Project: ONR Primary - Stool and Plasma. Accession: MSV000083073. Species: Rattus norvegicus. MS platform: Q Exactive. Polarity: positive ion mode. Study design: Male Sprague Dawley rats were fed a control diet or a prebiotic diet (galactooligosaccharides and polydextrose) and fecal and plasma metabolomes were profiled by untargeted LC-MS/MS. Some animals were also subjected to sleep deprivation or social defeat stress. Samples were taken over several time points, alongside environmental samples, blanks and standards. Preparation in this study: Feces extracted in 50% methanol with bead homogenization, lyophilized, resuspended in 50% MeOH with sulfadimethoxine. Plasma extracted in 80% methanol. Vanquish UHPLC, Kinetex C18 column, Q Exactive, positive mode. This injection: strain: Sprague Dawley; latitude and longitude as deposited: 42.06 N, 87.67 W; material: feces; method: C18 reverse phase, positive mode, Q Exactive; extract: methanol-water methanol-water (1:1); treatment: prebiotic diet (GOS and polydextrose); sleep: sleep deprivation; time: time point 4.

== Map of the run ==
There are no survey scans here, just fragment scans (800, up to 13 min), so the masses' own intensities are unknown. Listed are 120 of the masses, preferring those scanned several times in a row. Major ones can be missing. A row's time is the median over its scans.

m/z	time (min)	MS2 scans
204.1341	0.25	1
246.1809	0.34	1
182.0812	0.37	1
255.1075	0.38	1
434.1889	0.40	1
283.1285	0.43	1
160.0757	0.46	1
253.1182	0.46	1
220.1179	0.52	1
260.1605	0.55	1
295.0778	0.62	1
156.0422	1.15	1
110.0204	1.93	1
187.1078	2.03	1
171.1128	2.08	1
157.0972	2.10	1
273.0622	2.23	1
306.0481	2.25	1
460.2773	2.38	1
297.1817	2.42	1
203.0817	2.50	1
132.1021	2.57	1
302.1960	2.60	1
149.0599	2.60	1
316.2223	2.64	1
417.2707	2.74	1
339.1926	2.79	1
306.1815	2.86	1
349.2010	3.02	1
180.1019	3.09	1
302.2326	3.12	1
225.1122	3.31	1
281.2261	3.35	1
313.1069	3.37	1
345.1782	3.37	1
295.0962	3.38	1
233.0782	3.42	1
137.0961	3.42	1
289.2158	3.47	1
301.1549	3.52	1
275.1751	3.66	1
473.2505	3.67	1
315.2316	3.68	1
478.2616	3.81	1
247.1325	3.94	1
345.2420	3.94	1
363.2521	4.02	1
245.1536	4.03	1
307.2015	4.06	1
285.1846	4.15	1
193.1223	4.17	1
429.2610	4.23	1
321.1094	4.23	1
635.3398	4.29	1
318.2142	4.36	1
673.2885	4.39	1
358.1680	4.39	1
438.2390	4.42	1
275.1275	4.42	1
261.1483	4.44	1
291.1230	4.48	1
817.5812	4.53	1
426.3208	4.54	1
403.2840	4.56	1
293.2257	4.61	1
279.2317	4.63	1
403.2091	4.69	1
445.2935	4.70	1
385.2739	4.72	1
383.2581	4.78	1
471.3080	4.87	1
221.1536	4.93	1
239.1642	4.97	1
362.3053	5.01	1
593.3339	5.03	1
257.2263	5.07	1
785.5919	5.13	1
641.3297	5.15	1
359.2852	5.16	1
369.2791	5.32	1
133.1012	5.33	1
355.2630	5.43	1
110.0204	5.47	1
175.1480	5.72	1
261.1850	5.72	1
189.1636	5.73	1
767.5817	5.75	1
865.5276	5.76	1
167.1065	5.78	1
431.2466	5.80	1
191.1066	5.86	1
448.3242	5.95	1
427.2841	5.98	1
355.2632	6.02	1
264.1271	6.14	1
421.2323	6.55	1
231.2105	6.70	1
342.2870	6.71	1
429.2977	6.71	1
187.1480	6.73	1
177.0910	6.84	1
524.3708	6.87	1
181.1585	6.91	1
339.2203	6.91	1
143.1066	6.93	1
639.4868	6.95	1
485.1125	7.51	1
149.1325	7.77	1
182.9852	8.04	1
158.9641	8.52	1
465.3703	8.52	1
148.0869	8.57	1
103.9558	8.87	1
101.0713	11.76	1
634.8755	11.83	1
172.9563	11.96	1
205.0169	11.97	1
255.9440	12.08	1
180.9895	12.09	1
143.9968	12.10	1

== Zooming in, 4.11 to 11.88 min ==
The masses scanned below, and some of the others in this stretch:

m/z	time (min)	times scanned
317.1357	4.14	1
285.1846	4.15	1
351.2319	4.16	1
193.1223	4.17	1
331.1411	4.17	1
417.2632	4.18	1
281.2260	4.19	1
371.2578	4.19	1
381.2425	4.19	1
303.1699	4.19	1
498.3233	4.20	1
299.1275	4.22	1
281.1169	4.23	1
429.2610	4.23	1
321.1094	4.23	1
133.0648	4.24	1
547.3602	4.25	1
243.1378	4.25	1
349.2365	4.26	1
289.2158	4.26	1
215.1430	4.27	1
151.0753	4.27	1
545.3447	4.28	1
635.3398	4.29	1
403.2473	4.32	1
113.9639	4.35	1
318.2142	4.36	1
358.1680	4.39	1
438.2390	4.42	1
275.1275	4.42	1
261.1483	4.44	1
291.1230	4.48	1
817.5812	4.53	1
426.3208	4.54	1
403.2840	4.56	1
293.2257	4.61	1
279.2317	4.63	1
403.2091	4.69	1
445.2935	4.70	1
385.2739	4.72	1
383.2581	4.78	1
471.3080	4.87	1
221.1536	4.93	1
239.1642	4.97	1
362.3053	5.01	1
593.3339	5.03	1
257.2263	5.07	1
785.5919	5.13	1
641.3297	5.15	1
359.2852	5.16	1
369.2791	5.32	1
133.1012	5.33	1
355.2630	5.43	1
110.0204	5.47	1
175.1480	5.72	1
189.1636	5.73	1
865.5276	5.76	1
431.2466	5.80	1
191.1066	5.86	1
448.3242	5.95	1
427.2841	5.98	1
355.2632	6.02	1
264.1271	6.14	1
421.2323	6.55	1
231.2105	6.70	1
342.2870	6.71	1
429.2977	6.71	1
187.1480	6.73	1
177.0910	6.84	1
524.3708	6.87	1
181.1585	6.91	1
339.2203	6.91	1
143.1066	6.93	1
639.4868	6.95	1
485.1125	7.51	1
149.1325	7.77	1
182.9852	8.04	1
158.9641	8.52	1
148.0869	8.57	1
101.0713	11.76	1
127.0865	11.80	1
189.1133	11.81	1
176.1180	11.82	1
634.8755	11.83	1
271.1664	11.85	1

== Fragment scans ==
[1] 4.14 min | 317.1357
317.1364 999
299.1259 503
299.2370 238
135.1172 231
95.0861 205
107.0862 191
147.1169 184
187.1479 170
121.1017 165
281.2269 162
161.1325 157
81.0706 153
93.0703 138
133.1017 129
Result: C16H22NaO5+; most likely C16H22O5 as [M+Na]+. No structure assigned. A better scan would help confirm this. (p = 0.71).
Peaks: 317.1364 = precursor | 299.1259 = C16H20NaO4+ (loss of H2O) | 187.1479 = C14H19+ (loss of C2H3NaO5) | 161.1325 = C12H17+ (loss of C4H5NaO5) | 147.1169 = C11H15+ (loss of C5H7NaO5) | 135.1172 = C10H15+ (loss of C6H7NaO5) | 133.1017 = C10H13+ (loss of C6H9NaO5) | 121.1017 = C9H13+ (loss of C7H9NaO5) | 107.0862 = C8H11+ | 95.0861 = C7H11+ | 93.0703 = C7H9+ | 81.0706 = C6H9+

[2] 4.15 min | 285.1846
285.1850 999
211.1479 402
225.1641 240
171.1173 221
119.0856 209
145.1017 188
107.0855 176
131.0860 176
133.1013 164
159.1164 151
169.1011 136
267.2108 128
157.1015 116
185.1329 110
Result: Composition C19H25O2+; not identified further. (p = 0.99).
Peaks: 285.1850 = precursor | 225.1641 = C17H21+ (loss of C2H4O2) | 211.1479 = C16H19+ (loss of C3H6O2) | 185.1329 = C14H17+ (loss of C5H8O2) | 171.1173 = C13H15+ (loss of C6H10O2) | 169.1011 = C13H13+ (loss of C6H12O2) | 159.1164 = C12H15+ (loss of C7H10O2) | 157.1015 = C12H13+ (loss of C7H12O2) | 145.1017 = C11H13+ (loss of C8H12O2) | 133.1013 = C10H13+ (loss of C9H12O2) | 131.0860 = C10H11+ (loss of C9H14O2) | 119.0856 = C9H11+ (loss of C10H14O2) | 107.0855 = C8H11+ (loss of C11H14O2)

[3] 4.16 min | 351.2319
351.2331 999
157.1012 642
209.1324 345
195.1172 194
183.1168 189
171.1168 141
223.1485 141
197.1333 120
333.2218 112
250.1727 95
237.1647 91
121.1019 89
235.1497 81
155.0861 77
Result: Composition C24H31O2+; not identified further. (p = 0.96).
Peaks: 351.2331 = precursor | 333.2218 = C24H29O+ (loss of H2O) | 250.1727 = C19H22+• | 237.1647 = C18H21+ (loss of C6H10O2) | 223.1485 = C17H19+ (loss of C7H12O2) | 209.1324 = C16H17+ (loss of C8H14O2) | 197.1333 = C15H17+ (loss of C9H14O2) | 195.1172 = C15H15+ (loss of C9H16O2) | 183.1168 = C14H15+ (loss of C10H16O2) | 171.1168 = C13H15+ (loss of C11H16O2) | 157.1012 = C12H13+ (loss of C12H18O2) | 155.0861 = C12H11+ (loss of C12H20O2) | 121.1019 = C9H13+

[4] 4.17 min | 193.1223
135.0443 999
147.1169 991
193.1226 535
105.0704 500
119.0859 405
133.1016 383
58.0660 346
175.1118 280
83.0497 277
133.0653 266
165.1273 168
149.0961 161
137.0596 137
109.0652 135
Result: C12H17O2+; most likely C12H16O2 as [M+H]+. No structure assigned. (p = 0.92).
Possible structures for C12H16O2 [M+H]+ (probability): Senkyunolide A, CCCCC1OC(=O)C2=C1CCC=C2 (0.37) | 5-methyl-2-oxatricyclo[6.3.1.04,12]dodec-7-en-3-one, CC1CC=C2CCCC3OC(=O)C1C23 (0.08) | CCC1(C)C2OC(=O)C3C=CCCC321 (0.03) | something else (0.52)
Peaks: 193.1226 = precursor | 175.1118 = C12H15O+ (loss of H2O) | 165.1273 = C11H17O+ (loss of CO) | 149.0961 = C10H13O+ (loss of C2H4O) | 147.1169 = C11H15+ (loss of CH2O2) | 137.0596 = C8H9O2+ (loss of C4H8) | 135.0443 = C8H7O2+ (loss of C4H10) | 133.1016 = C10H13+ (loss of C2H4O2) | 133.0653 = C9H9O+ (loss of C3H8O) | 119.0859 = C9H11+ (loss of C3H6O2) | 109.0652 = C7H9O+ (loss of C5H8O) | 105.0704 = C8H9+ (loss of C4H8O2) | 83.0497 = C5H7O+ (loss of C7H10O)

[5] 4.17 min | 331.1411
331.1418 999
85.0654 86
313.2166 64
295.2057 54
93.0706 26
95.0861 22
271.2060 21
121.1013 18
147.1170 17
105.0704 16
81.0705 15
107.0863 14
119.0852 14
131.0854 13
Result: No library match. No formula scored well. Low-mass fragments fit 147.1170 C11H15+, 131.0854 C10H11+, 121.1013 C9H13+, 107.0863 C8H11+, 105.0704 C8H9+, 95.0861 C7H11+, 93.0706 C7H9+, 85.0654 C5H9O+, 81.0705 C6H9+.

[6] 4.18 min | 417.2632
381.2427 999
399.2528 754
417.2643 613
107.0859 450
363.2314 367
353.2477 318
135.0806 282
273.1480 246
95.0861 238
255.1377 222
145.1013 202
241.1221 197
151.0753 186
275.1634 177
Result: Composition C25H37O5+; not identified further. (p = 1.00).
Peaks: 417.2643 = precursor | 399.2528 = C25H35O4+ (loss of H2O) | 381.2427 = C25H33O3+ (loss of 2 H2O) | 353.2477 = C24H33O2+ (loss of CH2O2 + H2O) | 255.1377 = C17H19O2+ (loss of C8H18O3) | 241.1221 = C16H17O2+ (loss of C9H20O3) | 151.0753 = C9H11O2+ | 145.1013 = C11H13+ | 135.0806 = C9H11O+ | 107.0859 = C8H11+ | 95.0861 = C7H11+

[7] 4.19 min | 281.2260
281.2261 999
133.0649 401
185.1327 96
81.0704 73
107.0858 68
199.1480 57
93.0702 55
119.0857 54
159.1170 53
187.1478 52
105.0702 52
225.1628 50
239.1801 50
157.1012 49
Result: Composition C21H29+; not identified further. A better scan would help confirm this. (p = 0.97).
Peaks: 281.2261 = precursor | 239.1801 = C18H23+ (loss of C3H6) | 199.1480 = C15H19+ (loss of C6H10) | 187.1478 = C14H19+ (loss of C7H10) | 185.1327 = C14H17+ (loss of C7H12) | 159.1170 = C12H15+ (loss of C9H14) | 157.1012 = C12H13+ (loss of C9H16) | 119.0857 = C9H11+ (loss of C12H18) | 107.0858 = C8H11+ (loss of C13H18) | 105.0702 = C8H9+ (loss of C13H20) | 93.0702 = C7H9+ (loss of C14H20) | 81.0704 = C6H9+

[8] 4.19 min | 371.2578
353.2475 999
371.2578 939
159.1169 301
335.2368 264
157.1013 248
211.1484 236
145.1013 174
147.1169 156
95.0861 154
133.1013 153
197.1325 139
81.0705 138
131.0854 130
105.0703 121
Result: Composition C24H35O3+; not identified further. (p = 1.00).
Peaks: 371.2578 = precursor | 353.2475 = C24H33O2+ (loss of H2O) | 335.2368 = C24H31O+ (loss of 2 H2O) | 211.1484 = C16H19+ (loss of C8H16O3) | 197.1325 = C15H17+ (loss of C9H18O3) | 159.1169 = C12H15+ | 157.1013 = C12H13+ | 147.1169 = C11H15+ | 145.1013 = C11H13+ | 133.1013 = C10H13+ | 131.0854 = C10H11+ | 105.0703 = C8H9+ | 95.0861 = C7H11+ | 81.0705 = C6H9+

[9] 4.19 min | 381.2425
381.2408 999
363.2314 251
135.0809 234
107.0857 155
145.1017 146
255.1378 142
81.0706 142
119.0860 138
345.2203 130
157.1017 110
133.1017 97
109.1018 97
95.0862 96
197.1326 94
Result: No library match. No formula scored well. Low-mass fragments fit 157.1017 C12H13+, 145.1017 C11H13+, 135.0809 C9H11O+, 133.1017 C10H13+, 119.0860 C9H11+, 109.1018 C8H13+, 107.0857 C8H11+, 95.0862 C7H11+, 81.0706 C6H9+.

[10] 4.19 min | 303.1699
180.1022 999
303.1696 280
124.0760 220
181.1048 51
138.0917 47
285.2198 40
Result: Ion formula probably C17H23N2O3+. (p = 0.53).
Peaks: 303.1696 = precursor | 180.1022 = C10H14NO2+ (loss of C7H9NO) | 138.0917 = C8H12NO+ (loss of C9H11NO2) | 124.0760 = C7H10NO+ (loss of C10H13NO2)

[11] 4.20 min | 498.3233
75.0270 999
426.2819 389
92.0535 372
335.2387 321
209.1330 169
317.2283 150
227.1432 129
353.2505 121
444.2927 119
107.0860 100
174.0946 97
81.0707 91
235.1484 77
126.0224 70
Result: C27H48NO5S+; most likely C27H47NO5S as [M+H]+. No structure assigned. (p = 0.95). Likely class: Steroids and steroid derivatives.
Possible structures for C27H47NO5S [M+H]+ (probability): CSCCNC(=O)CCC(C)C1CCC2C3C(O)C(O)C4CC(O)CCC4(C)C3CC(O)C12C (in silico) (0.14) | CSCCNC(=O)CCC(C)C1CCC2C3C(O)CC4(O)CC(O)CCC4(C)C3CC(O)C12C (in silico) (0.03) | something else (0.83)
Peaks: 444.2927 = C27H42NO2S+ (loss of 3 H2O) | 426.2819 = C24H42O4S+• | 353.2505 = C21H37O2S+ (loss of C6H11NO3) | 335.2387 = C24H31O+ | 235.1484 = C18H19+ | 227.1432 = C16H19O+ | 209.1330 = C16H17+ | 174.0946 = C8H16NOS+ | 126.0224 = C2H8NO3S+ | 107.0860 = C8H11+ | 92.0535 = C3H10NS+ | 81.0707 = C6H9+ | 75.0270 = C3H7S+

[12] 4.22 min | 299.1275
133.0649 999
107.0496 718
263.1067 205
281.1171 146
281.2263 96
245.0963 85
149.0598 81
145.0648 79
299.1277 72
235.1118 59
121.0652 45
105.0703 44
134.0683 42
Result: [M+H]+ of Enterolactone (C18H18O4); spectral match. O=C1OCC(Cc2cccc(O)c2)C1Cc1cccc(O)c1.
Peaks: 299.1277 = precursor | 281.1171 = C18H17O3+ (loss of H2O) | 263.1067 = C18H15O2+ (loss of 2 H2O) | 245.0963 = C18H13O+ (loss of 3 H2O) | 235.1118 = C17H15O+ (loss of CH2O2 + H2O) | 149.0598 = C9H9O2+ (loss of C9H10O2) | 145.0648 = C10H9O+ (loss of C8H10O3) | 133.0649 = C9H9O+ (loss of C9H10O3) | 121.0652 = C8H9O+ (loss of C10H10O3) | 107.0496 = C7H7O+ from *Cc1cccc(O)c1 | 105.0703 = C8H9+ (loss of C10H10O4)

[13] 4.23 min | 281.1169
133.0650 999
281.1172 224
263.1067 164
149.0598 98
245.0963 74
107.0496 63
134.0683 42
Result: Elutes with scan 12, and the two masses fit one molecule, C18H18O4, as [M+H]+ there and [M+H-H2O]+ here. So this ion is probably C18H17O3+.
Peaks: 281.1172 = precursor | 263.1067 = C18H15O2+ (loss of H2O) | 245.0963 = C18H13O+ (loss of 2 H2O) | 149.0598 = C9H9O2+ (loss of C9H8O) | 133.0650 = C9H9O+ (loss of C9H8O2) | 107.0496 = C7H7O+ (loss of C11H10O2)

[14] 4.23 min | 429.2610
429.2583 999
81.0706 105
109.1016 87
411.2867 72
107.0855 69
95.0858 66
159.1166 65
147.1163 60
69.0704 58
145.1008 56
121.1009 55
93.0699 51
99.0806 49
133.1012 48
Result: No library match. No formula scored well. Low-mass fragments fit 133.1012 C10H13+, 121.1009 C9H13+, 109.1016 C8H13+, 107.0855 C8H11+, 99.0806 C6H11O+, 95.0858 C7H11+, 93.0699 C7H9+, 81.0706 C6H9+, 69.0704 C5H9+.

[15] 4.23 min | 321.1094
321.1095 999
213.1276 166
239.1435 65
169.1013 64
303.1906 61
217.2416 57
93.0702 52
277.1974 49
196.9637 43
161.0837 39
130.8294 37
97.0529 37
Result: Appears at about the same time as scan 12, and the two masses fit one molecule, C18H18O4, as [M+H]+ there and [M+Na]+ here. That would make the ion C18H18NaO4+.

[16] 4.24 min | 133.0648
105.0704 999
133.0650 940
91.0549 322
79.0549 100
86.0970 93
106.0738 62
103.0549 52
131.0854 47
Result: Composition C9H9O+; not identified further. (p = 1.00).
Peaks: 133.0650 = precursor | 105.0704 = C8H9+ (loss of CO) | 103.0549 = C8H7+ (loss of CH2O) | 91.0549 = C7H7+ (loss of C2H2O) | 79.0549 = C6H7+ (loss of C3H2O)

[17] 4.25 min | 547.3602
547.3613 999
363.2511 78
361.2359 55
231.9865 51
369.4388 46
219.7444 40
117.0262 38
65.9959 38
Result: Ion formula probably C30H52NaO7+.

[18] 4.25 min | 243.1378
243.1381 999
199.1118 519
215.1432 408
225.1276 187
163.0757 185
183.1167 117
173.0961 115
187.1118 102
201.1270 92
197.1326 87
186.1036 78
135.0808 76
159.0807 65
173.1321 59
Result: Composition C16H19O2+; not identified further. (p = 1.00).
Peaks: 243.1381 = precursor | 225.1276 = C16H17O+ (loss of H2O) | 215.1432 = C15H19O+ (loss of CO) | 201.1270 = C14H17O+ (loss of C2H2O) | 199.1118 = C14H15O+ (loss of C2H4O) | 197.1326 = C15H17+ (loss of CH2O2) | 187.1118 = C13H15O+ (loss of C3H4O) | 186.1036 = C13H14O+• | 183.1167 = C14H15+ (loss of C2H4O2) | 173.1321 = C13H17+ (loss of C3H2O2) | 173.0961 = C12H13O+ (loss of C4H6O) | 163.0757 = C10H11O2+ (loss of C6H8) | 159.0807 = C11H11O+ (loss of C5H8O) | 135.0808 = C9H11O+ (loss of C7H8O)

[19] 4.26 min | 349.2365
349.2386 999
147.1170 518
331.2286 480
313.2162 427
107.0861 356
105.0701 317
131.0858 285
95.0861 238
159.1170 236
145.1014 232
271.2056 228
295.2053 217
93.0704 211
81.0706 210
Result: [M+H]+ of C21H32O4; a weak lead is Alfadolone, CC12CC(=O)C3C(CCC4CC(O)CCC43C)C1CCC2C(=O)CO or something close to it. (p = 0.67).
Possible structures for C21H32O4 [M+H]+ (probability): Alfadolone, CC12CC(=O)C3C(CCC4CC(O)CCC43C)C1CCC2C(=O)CO (0.23) | CC(=O)C1(O)CCC2C3CCC4CC(O)CCC4(C)C3C(=O)CC21C (0.20) | CC(=O)C1CCC2C3CCC4CC(O)C(O)CC4(C)C3C(=O)CC12C (0.07) | something else (0.50)
Peaks: 349.2386 = precursor | 331.2286 = C21H31O3+ (loss of H2O) | 313.2162 = C21H29O2+ (loss of 2 H2O) | 295.2053 = C21H27O+ (loss of 3 H2O) | 271.2056 = C19H27O+ (loss of C2H6O3) | 159.1170 = C12H15+ (loss of C9H18O4) | 147.1170 = C11H15+ | 145.1014 = C11H13+ | 131.0858 = C10H11+ | 107.0861 = C8H11+ | 105.0701 = C8H9+ | 95.0861 = C7H11+ | 93.0704 = C7H9+ | 81.0706 = C6H9+

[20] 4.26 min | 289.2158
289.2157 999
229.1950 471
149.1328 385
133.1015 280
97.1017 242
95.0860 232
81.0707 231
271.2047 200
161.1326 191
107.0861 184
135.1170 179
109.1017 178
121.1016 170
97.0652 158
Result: Composition C19H29O2+; not identified further. (p = 1.00).
Possible structures (probability): Oxandrolone, CC12COC(=O)CC1CCC1C2CCC2(C)C1CCC2(C)O as [M+H-H2O]+ (0.14) | CC1(C)CCC2=C1CCC1C2CCC2CC(=O)OCC21C as [M+H]+ (0.09) | something else (0.77)
Peaks: 289.2157 = precursor | 229.1950 = C17H25+ (loss of C2H4O2) | 161.1326 = C12H17+ (loss of C7H12O2) | 149.1328 = C11H17+ (loss of C8H12O2) | 135.1170 = C10H15+ (loss of C9H14O2) | 133.1015 = C10H13+ (loss of C9H16O2) | 121.1016 = C9H13+ (loss of C10H16O2) | 109.1017 = C8H13+ (loss of C11H16O2) | 107.0861 = C8H11+ (loss of C11H18O2) | 97.1017 = C7H13+ (loss of C12H16O2) | 97.0652 = C6H9O+ (loss of C13H20O) | 95.0860 = C7H11+ (loss of C12H18O2) | 81.0707 = C6H9+

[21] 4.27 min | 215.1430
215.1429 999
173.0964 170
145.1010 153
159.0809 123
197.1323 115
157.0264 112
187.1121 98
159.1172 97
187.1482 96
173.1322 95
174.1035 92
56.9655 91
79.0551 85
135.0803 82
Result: Composition C15H19O+; not identified further. (p = 1.00).
Peaks: 215.1429 = precursor | 197.1323 = C15H17+ (loss of H2O) | 187.1482 = C14H19+ (loss of CO) | 187.1121 = C13H15O+ (loss of C2H4) | 174.1035 = C12H14O+• | 173.1322 = C13H17+ (loss of C2H2O) | 173.0964 = C12H13O+ (loss of C3H6) | 159.1172 = C12H15+ (loss of C3H4O) | 159.0809 = C11H11O+ (loss of C4H8) | 145.1010 = C11H13+ (loss of C4H6O) | 135.0803 = C9H11O+ (loss of C6H8) | 79.0551 = C6H7+ (loss of C9H12O)

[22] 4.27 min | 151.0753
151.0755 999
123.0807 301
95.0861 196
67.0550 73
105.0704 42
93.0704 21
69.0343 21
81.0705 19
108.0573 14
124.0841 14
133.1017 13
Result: C9H11O2+; most likely C9H10O2 as [M+H]+. No structure assigned. (p = 0.72).
Possible structures for C9H10O2 [M+H]+ (probability): 2-Ethyl-4-(2-furanyl)-2-propenal, CCC(C=O)=Cc1ccco1 (0.12) | 2-methyl-3-(3-methylfuran-2-yl)prop-2-enal, CC(C=O)=Cc1occc1C (0.06) | something else (0.82)
Peaks: 151.0755 = precursor | 123.0807 = C8H11O+ (loss of CO) | 105.0704 = C8H9+ (loss of CH2O2) | 95.0861 = C7H11+ (loss of C2O2) | 93.0704 = C7H9+ (loss of C2H2O2) | 81.0705 = C6H9+ (loss of C3H2O2) | 69.0343 = C4H5O+ (loss of C5H6O) | 67.0550 = C5H7+ (loss of C4H4O2)

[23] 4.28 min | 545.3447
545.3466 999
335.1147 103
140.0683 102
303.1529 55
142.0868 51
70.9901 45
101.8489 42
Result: Composition C30H50NaO7+; not identified further. A better scan would help confirm this.

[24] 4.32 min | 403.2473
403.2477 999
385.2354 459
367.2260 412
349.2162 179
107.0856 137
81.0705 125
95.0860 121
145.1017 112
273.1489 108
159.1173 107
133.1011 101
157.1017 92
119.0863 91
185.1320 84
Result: C24H35O5+; most likely C24H34O5 as [M+H]+. No structure assigned. (p = 0.74).
Peaks: 403.2477 = precursor | 349.2162 = C24H29O2+ (loss of 3 H2O) | 273.1489 = C17H21O3+ (loss of C7H14O2) | 185.1320 = C14H17+ | 159.1173 = C12H15+ | 157.1017 = C12H13+ | 145.1017 = C11H13+ | 133.1011 = C10H13+ | 119.0863 = C9H11+ | 107.0856 = C8H11+ | 95.0860 = C7H11+ | 81.0705 = C6H9+

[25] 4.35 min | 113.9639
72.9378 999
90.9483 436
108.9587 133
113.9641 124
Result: Probably not a sample metabolite as such: iron adduct ion, FeC2H4NO+. (p = 0.97)

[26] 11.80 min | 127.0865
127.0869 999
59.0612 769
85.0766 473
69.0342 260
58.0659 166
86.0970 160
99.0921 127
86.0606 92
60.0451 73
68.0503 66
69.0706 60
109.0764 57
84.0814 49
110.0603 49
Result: C6H11N2O+; most likely C6H10N2O as [M+H]+. No structure assigned. (p = 0.91).
Possible structures for C6H10N2O [M+H]+ (probability): 2,4-dimethyl-4,5-dihydro-1H-pyrimidin-6-one, CC1=NC(C)CC(=O)N1 (0.27) | 2-methyl-1,4,5,6-tetrahydro-1,3-diazepin-7-one, CC1=NCCCC(=O)N1 (0.06) | something else (0.67)
Peaks: 127.0869 = precursor | 110.0603 = C6H8NO+ (loss of NH3) | 109.0764 = C6H9N2+ (loss of H2O) | 99.0921 = C5H11N2+ (loss of CO) | 86.0606 = C4H8NO+ (loss of C2H3N) | 85.0766 = C4H9N2+ (loss of C2H2O) | 84.0814 = C5H10N+ (loss of HNCO) | 69.0706 = C5H9+ (loss of CH2N2O) | 69.0342 = C4H5O+ (loss of C2H6N2) | 68.0503 = C4H6N+ (loss of C2H5NO) | 60.0451 = C2H6NO+ (loss of C4H5N) | 59.0612 = C2H7N2+ (loss of C4H4O) | 58.0659 = C3H8N+ (loss of C3H3NO)

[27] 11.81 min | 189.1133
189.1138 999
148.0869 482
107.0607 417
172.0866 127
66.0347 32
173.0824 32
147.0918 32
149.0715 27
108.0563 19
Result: Composition C10H13N4+; not identified further. (p = 0.99).
Peaks: 189.1138 = precursor | 173.0824 = C9H9N4+ (loss of CH4) | 172.0866 = C10H10N3+ (loss of NH3) | 148.0869 = C8H10N3+ (loss of C2H3N) | 147.0918 = C9H11N2+ (loss of CH2N2) | 108.0563 = C5H6N3+ (loss of C5H7N) | 107.0607 = C6H7N2+ (loss of C4H6N2) | 66.0347 = C4H4N+ (loss of C6H9N3)

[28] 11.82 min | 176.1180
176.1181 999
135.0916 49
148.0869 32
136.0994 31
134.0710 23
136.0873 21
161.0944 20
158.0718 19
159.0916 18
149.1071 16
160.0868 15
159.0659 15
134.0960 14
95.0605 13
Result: Composition C10H14N3+; not identified further. (p = 0.99).
Peaks: 176.1181 = precursor | 161.0944 = C9H11N3+• | 160.0868 = C9H10N3+ (loss of CH4) | 159.0916 = C10H11N2+ (loss of NH3) | 149.1071 = C9H13N2+ (loss of HCN) | 148.0869 = C8H10N3+ (loss of C2H4) | 136.0994 = C8H12N2+• | 136.0873 = C7H10N3+ (loss of C3H4) | 135.0916 = C8H11N2+ (loss of C2H3N) | 134.0960 = C9H12N+ (loss of CH2N2) | 134.0710 = C7H8N3+ (loss of C3H6) | 95.0605 = C5H7N2+ (loss of C5H7N)

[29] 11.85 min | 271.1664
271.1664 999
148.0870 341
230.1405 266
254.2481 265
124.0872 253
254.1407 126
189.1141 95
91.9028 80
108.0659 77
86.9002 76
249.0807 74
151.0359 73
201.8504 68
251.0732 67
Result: Composition C14H19N6+; not identified further. Another ion of the same compound would help confirm this. (p = 0.96).
Peaks: 271.1664 = precursor | 254.1407 = C14H16N5+ (loss of NH3) | 230.1405 = C12H16N5+ (loss of C2H3N) | 189.1141 = C10H13N4+ (loss of C4H6N2) | 148.0870 = C8H10N3+ (loss of C6H9N3) | 124.0872 = C6H10N3+ (loss of C8H9N3)

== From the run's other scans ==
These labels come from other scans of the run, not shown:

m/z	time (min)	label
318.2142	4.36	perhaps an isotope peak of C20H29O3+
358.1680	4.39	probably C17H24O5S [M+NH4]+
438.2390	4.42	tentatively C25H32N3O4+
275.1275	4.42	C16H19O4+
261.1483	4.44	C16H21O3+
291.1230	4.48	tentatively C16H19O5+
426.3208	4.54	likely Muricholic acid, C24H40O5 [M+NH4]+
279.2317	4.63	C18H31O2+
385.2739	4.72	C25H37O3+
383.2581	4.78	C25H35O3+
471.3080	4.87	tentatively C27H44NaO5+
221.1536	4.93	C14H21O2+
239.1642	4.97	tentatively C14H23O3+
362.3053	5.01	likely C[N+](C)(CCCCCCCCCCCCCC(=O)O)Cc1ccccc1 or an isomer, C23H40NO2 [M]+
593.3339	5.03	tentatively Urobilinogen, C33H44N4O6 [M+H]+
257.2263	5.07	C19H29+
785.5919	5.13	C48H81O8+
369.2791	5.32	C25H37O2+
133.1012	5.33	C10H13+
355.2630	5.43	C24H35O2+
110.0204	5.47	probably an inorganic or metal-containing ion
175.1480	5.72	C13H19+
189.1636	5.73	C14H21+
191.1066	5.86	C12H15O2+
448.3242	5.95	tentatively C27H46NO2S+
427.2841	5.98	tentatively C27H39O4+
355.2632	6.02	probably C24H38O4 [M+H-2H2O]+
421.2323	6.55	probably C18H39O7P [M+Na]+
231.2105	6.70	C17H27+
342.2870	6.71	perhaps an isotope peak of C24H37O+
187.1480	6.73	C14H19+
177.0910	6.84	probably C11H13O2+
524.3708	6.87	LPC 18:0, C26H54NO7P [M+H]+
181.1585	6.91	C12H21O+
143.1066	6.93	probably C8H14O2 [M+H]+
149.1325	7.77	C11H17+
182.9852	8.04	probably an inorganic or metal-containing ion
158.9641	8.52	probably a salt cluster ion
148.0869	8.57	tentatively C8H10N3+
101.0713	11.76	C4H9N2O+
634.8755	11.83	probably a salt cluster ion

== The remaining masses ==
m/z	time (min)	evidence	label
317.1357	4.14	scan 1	probably C16H22O5 [M+Na]+
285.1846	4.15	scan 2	C19H25O2+
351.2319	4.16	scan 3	C24H31O2+
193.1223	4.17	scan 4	probably C12H16O2 [M+H]+
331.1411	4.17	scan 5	unknown
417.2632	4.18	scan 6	C25H37O5+
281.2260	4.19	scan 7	probably C21H29+
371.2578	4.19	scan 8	C24H35O3+
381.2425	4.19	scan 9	unknown
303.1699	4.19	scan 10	tentatively C17H23N2O3+
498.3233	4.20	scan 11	probably C27H47NO5S [M+H]+
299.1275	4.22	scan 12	putatively Enterolactone, C18H18O4 [M+H]+
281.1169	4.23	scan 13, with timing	probably [M+H-H2O]+ of the molecule that gives 299.1275 (putatively Enterolactone)
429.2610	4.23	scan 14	unknown
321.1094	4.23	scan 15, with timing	probably [M+Na]+ of the molecule that gives 299.1275 (putatively Enterolactone)
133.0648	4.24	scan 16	C9H9O+
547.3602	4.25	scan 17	tentatively C30H52NaO7+
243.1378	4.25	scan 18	C16H19O2+
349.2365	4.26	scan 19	tentatively Alfadolone or an isomer, C21H32O4 [M+H]+
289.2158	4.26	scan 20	C19H29O2+
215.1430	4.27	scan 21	C15H19O+
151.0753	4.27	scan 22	probably C9H10O2 [M+H]+
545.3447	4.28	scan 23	probably C30H50NaO7+
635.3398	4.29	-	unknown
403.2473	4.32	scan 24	probably C24H34O5 [M+H]+
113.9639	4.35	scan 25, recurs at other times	probably an iron adduct ion (perhaps background, or a peak's tail)
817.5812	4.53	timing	probably [2M+H]+ of the molecule that gives 426.3208 (likely Muricholic acid)
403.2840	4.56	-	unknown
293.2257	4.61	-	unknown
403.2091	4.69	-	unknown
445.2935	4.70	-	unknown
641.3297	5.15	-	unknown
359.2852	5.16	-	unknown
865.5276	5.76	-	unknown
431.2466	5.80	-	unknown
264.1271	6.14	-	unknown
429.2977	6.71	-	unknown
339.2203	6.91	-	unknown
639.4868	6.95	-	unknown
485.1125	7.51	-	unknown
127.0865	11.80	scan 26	probably C6H10N2O [M+H]+
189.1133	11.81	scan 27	C10H13N4+
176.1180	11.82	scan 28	C10H14N3+
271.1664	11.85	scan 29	probably C14H19N6+

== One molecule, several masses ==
- At 4.22 min, 3 masses probably come from one molecule, putatively Enterolactone (C18H18O4): 299.1275 [M+H]+, 321.1094 [M+Na]+ and 281.1169 [M+H-H2O]+.
- At 4.54 min, 2 masses probably come from one molecule, likely Muricholic acid (C24H40O5): 426.3208 [M+NH4]+ and 817.5812 [2M+H]+.